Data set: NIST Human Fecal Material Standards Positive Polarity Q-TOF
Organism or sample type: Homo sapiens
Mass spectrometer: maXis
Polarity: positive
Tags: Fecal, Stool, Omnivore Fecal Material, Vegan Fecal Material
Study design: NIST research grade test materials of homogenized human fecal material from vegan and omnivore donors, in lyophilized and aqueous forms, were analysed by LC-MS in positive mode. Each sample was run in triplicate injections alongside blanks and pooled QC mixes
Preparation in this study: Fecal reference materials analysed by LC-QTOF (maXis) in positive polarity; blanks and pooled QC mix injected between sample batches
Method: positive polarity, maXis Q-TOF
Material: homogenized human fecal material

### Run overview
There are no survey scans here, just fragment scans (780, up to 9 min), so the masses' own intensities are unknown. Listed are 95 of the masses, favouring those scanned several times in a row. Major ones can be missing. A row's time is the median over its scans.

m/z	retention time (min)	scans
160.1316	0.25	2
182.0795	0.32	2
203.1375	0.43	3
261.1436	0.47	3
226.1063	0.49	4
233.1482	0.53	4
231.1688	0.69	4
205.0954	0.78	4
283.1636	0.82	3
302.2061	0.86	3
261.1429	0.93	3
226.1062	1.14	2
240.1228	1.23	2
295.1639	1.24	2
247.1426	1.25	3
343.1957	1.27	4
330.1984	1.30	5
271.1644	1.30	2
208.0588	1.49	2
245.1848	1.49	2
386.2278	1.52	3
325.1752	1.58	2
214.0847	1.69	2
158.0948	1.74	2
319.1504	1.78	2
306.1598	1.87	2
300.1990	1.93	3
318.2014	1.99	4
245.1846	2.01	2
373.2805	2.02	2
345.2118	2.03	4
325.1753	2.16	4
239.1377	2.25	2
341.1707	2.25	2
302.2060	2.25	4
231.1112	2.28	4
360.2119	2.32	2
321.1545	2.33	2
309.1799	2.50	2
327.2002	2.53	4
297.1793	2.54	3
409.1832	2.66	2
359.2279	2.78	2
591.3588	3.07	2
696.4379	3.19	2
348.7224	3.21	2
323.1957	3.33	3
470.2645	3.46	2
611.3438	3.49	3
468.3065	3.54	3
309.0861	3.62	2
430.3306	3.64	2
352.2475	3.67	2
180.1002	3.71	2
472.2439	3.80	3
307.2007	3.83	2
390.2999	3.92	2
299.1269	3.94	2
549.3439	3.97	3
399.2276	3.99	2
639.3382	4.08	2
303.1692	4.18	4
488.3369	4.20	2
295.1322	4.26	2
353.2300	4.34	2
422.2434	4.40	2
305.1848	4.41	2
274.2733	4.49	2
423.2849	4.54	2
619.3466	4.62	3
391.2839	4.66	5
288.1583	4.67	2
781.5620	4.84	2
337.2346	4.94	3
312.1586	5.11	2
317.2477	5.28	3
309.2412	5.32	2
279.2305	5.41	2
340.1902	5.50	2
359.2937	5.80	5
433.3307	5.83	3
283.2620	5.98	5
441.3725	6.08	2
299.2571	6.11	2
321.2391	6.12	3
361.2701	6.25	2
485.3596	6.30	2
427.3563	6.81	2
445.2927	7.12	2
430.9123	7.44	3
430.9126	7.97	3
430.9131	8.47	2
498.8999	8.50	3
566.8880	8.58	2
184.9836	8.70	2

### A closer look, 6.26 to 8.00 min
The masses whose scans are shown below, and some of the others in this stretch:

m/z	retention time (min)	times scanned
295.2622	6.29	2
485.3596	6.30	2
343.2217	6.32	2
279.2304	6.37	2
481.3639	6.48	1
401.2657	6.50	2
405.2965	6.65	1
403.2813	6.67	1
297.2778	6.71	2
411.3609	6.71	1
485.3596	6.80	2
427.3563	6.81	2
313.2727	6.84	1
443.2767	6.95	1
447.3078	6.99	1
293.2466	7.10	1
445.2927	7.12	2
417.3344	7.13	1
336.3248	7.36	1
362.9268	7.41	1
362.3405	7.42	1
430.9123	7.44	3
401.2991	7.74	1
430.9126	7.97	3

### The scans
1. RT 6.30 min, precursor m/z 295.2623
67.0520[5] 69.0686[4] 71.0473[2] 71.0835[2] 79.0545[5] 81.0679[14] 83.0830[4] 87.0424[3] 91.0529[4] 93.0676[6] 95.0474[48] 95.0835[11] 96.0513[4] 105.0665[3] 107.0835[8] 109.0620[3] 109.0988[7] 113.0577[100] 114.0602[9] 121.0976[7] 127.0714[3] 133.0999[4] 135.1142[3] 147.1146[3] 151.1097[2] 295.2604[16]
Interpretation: C19H35O2+; most likely C19H34O2 as [M+H]+. No structure assigned.
Peak assignments: 295.2604 precursor | 113.0577 C6H9O2+ (loss of C13H26) | 109.0988 C8H13+ (loss of C11H22O2) | 107.0835 C8H11+ (loss of C11H24O2) | 95.0835 C7H11+ | 95.0474 C6H7O+ | 93.0676 C7H9+ | 81.0679 C6H9+ | 79.0545 C6H7+

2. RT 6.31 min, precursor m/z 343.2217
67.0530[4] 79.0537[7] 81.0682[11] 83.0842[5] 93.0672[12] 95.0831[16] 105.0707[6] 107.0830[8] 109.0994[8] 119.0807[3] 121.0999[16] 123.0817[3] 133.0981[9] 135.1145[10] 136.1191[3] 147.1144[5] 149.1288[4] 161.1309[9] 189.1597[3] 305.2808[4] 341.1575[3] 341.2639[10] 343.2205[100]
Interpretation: Best ion formula, uncertain: C20H32NaO3+. Another ion of the same compound would help confirm this.
Peak assignments: 343.2205 precursor | 161.1309 C12H17+ (loss of C8H15NaO3) | 147.1144 C11H15+ (loss of C9H17NaO3) | 135.1145 C10H15+ | 121.0999 C9H13+ | 109.0994 C8H13+ | 83.0842 C6H11+ | 81.0682 C6H9+ | 79.0537 C6H7+ | 67.0530 C5H7+

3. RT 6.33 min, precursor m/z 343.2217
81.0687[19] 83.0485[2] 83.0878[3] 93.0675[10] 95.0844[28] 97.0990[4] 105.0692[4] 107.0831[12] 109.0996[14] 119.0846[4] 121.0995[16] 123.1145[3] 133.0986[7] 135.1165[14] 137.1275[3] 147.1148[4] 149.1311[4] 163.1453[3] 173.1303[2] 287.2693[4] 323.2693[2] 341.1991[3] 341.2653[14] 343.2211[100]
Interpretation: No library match. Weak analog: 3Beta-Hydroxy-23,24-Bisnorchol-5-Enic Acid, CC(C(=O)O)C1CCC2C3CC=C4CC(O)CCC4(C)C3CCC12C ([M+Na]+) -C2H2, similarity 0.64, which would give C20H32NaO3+. Tentative formulas, best first: C17H31N2O5+ 0.37. Small ions: 149.1311 C11H17+, 135.1165 C10H15+, 119.0846 C9H11+, 105.0692 C8H9+, 97.0990 C7H13+, 95.0844 C7H11+, 81.0687 C6H9+.

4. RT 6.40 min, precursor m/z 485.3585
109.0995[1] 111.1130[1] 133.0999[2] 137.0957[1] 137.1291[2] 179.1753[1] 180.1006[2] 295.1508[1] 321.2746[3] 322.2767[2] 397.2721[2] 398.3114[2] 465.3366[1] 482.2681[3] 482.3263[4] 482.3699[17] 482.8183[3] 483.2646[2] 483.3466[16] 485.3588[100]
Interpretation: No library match. Formula: undetermined. Small ions: 137.0957 C9H13O+, 133.0999 C10H13+.

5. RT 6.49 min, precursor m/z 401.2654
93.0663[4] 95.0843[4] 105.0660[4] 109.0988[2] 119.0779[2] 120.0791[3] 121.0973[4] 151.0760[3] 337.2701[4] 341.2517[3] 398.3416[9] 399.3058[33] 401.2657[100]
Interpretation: Best ion formula, uncertain: C23H38NaO4+. Another ion of the same compound would help confirm this.

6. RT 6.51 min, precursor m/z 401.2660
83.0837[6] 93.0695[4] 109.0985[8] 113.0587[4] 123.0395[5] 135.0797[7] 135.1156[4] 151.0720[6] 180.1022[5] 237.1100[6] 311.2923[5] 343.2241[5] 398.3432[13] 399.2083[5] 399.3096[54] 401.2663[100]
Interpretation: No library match. Formula: undetermined. Small ions: 135.1156 C10H15+, 135.0797 C9H11O+, 93.0695 C7H9+, 83.0837 C6H11+.

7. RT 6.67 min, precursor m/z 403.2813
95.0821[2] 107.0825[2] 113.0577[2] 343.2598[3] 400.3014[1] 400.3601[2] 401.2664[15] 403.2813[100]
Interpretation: Best ion formula, uncertain: C23H40NaO4+. A better scan would help confirm this.

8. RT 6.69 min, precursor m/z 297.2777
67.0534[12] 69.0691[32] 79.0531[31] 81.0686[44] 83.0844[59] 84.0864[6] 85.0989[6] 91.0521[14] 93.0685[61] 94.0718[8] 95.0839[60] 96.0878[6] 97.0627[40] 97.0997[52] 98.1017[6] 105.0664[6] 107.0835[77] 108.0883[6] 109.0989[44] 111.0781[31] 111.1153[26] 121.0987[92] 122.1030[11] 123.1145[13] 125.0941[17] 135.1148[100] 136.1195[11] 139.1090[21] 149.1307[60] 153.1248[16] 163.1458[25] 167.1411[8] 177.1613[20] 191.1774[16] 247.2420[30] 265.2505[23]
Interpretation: C19H37O2+; most likely C19H36O2 as [M+H]+. No structure assigned. Likely class: Fatty Acyls.
Peak assignments: 265.2505 C18H33O+ (loss of CH4O) | 167.1411 C11H19O+ (loss of C8H18O) | 163.1458 C12H19+ | 153.1248 C10H17O+ (loss of C9H20O) | 149.1307 C11H17+ | 139.1090 C9H15O+ (loss of C10H22O) | 135.1148 C10H15+ | 125.0941 C8H13O+ (loss of C11H24O) | 123.1145 C9H15+ (loss of C10H22O2) | 121.0987 C9H13+ | 111.1153 C8H15+ (loss of C11H22O2) | 111.0781 C7H11O+ (loss of C12H26O) | 109.0989 C8H13+ (loss of C11H24O2) | 107.0835 C8H11+ | 97.0997 C7H13+ | 97.0627 C6H9O+ | 95.0839 C7H11+ | 93.0685 C7H9+ | 91.0521 C7H7+ | 85.0989 C6H13+ | 83.0844 C6H11+ | 81.0686 C6H9+ | 79.0531 C6H7+ | 69.0691 C5H9+ | 67.0534 C5H7+

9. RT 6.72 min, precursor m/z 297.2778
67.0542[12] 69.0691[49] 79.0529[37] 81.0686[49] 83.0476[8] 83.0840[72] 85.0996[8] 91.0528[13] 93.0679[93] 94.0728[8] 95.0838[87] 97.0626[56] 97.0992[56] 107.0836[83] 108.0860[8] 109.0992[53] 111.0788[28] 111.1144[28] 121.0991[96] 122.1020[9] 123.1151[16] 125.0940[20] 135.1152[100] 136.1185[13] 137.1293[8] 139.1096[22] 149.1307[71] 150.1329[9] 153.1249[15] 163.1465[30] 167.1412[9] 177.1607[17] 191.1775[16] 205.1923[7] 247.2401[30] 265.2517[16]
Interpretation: C19H37O2+; most likely C19H36O2 as [M+H]+. No structure assigned. Likely class: Fatty Acyls.
Peak assignments: 265.2517 C18H33O+ (loss of CH4O) | 247.2401 C18H31+ | 167.1412 C11H19O+ (loss of C8H18O) | 163.1465 C12H19+ | 153.1249 C10H17O+ (loss of C9H20O) | 149.1307 C11H17+ | 139.1096 C9H15O+ (loss of C10H22O) | 135.1152 C10H15+ | 125.0940 C8H13O+ (loss of C11H24O) | 123.1151 C9H15+ (loss of C10H22O2) | 121.0991 C9H13+ | 111.1144 C8H15+ (loss of C11H22O2) | 111.0788 C7H11O+ (loss of C12H26O) | 109.0992 C8H13+ (loss of C11H24O2) | 107.0836 C8H11+ | 97.0992 C7H13+ | 97.0626 C6H9O+ | 95.0838 C7H11+ | 93.0679 C7H9+ | 91.0528 C7H7+ | 85.0996 C6H13+ | 83.0840 C6H11+ | 83.0476 C5H7O+ | 81.0686 C6H9+ | 79.0529 C6H7+ | 69.0691 C5H9+ | 67.0542 C5H7+

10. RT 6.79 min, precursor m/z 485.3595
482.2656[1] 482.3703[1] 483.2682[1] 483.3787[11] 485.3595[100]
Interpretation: Composition C29H50NaO4+; not identified further. Another ion of the same compound would help confirm this.

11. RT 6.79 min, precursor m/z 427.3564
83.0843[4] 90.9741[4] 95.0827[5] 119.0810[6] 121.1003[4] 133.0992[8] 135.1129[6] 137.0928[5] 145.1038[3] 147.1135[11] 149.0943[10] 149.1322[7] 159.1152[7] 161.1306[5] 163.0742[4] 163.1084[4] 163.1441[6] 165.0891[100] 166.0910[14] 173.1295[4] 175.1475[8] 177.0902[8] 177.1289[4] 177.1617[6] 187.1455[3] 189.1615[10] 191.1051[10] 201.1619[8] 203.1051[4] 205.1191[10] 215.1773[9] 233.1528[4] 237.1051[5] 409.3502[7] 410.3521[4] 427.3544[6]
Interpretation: Best ion formula, uncertain: C29H47O2+. Likely class: Prenol lipids.
Ranked candidates for C29H46O2 [M+H]+: CC(C)=CCCC(C)=CCCC(C)CCCC1(C)CCc2c(C)c(O)c(C)c(C)c2O1 (44%) | CC(C)=CCCC(C)=CCCC(C)=CCCC(C)CCc1c(C)c(O)c(C)c(C)c1O (4%) | other (52%)
Peak assignments: 427.3544 precursor | 233.1528 C15H21O2+ (loss of C14H26) | 215.1773 C16H23+ | 205.1191 C13H17O2+ | 203.1051 C13H15O2+ | 201.1619 C15H21+ | 191.1051 C12H15O2+ | 189.1615 C14H21+ | 177.1617 C13H21+ | 177.0902 C11H13O2+ | 175.1475 C13H19+ | 173.1295 C13H17+ | 165.0891 C10H13O2+ | 163.0742 C10H11O2+ | 161.1306 C12H17+ | 159.1152 C12H15+ | 149.0943 C10H13O+ | 133.0992 C10H13+ | 83.0843 C6H11+

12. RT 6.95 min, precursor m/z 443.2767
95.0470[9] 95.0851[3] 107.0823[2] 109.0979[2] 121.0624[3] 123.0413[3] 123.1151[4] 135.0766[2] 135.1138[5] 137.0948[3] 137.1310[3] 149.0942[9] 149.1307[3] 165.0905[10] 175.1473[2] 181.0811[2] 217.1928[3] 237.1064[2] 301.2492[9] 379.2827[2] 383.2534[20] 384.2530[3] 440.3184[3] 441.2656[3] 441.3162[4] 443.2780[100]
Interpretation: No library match. Formula: undetermined. Neutral losses: C2H4O2 to 383.2534. Small ions: 149.1307 C11H17+, 137.1310 C10H17+, 95.0851 C7H11+.

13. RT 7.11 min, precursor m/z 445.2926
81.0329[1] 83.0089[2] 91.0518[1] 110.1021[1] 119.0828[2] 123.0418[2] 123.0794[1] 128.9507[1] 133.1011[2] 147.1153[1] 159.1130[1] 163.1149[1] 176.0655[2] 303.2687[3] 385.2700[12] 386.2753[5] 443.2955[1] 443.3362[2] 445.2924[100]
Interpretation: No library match. Formula: undetermined. Neutral losses: C2H4O2 to 385.2700. Small ions: 147.1153 C11H15+.

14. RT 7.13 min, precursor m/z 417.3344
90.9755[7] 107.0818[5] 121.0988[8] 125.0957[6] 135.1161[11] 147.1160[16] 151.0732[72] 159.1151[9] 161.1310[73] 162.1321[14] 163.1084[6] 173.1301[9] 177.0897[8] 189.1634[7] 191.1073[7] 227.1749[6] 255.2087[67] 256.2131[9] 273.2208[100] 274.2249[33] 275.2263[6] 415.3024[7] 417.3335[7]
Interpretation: Composition C27H45O3+; not identified further.
Peak assignments: 417.3335 precursor | 255.2087 C19H27+ (loss of C8H18O3) | 177.0897 C11H13O2+ | 173.1301 C13H17+ | 161.1310 C12H17+ | 159.1151 C12H15+ | 151.0732 C9H11O2+ | 147.1160 C11H15+ | 135.1161 C10H15+ | 125.0957 C8H13O+ | 121.0988 C9H13+

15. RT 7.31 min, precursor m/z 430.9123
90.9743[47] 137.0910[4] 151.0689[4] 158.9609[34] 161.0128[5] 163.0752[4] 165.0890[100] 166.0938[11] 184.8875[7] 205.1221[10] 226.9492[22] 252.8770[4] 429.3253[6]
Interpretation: Likely salt cluster ion.

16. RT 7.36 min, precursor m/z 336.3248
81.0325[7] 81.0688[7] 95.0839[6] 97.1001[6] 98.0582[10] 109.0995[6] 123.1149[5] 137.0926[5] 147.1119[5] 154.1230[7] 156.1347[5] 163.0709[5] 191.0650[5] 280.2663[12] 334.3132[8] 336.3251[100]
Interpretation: Composition C22H42NO+; not identified further. A better scan would help confirm this.

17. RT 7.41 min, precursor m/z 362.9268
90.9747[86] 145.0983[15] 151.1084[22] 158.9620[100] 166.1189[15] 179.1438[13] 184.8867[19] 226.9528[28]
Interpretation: Likely salt cluster ion.

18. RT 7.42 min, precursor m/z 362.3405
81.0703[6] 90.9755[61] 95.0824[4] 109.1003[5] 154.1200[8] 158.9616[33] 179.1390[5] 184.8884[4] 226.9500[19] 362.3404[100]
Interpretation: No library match. Formula: undetermined. Small ions: 109.1003 C8H13+, 81.0703 C6H9+.

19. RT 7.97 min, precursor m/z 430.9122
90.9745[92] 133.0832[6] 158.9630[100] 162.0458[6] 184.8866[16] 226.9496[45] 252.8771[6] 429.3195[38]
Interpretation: Likely salt cluster ion.

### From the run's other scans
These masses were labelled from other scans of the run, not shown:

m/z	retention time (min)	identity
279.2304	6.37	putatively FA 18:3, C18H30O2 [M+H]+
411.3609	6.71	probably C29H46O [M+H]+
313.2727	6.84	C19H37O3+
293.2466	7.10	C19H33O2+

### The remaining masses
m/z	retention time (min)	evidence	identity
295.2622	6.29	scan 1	probably C19H34O2 [M+H]+
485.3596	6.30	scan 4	unknown
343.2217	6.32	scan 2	tentatively C20H32NaO3+
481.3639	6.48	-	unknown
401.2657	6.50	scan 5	tentatively C23H38NaO4+
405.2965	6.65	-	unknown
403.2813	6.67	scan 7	tentatively C23H40NaO4+
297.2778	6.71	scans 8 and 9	probably C19H36O2 [M+H]+
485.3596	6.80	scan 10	probably C29H50NaO4+
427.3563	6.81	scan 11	tentatively C29H47O2+
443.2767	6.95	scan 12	unknown
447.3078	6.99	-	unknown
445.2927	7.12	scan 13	unknown
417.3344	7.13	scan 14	C27H45O3+
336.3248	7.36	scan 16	probably C22H42NO+
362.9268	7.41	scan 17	probably a salt cluster ion
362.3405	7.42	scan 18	unknown
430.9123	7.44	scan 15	probably a salt cluster ion
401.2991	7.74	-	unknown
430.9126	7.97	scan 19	probably a salt cluster ion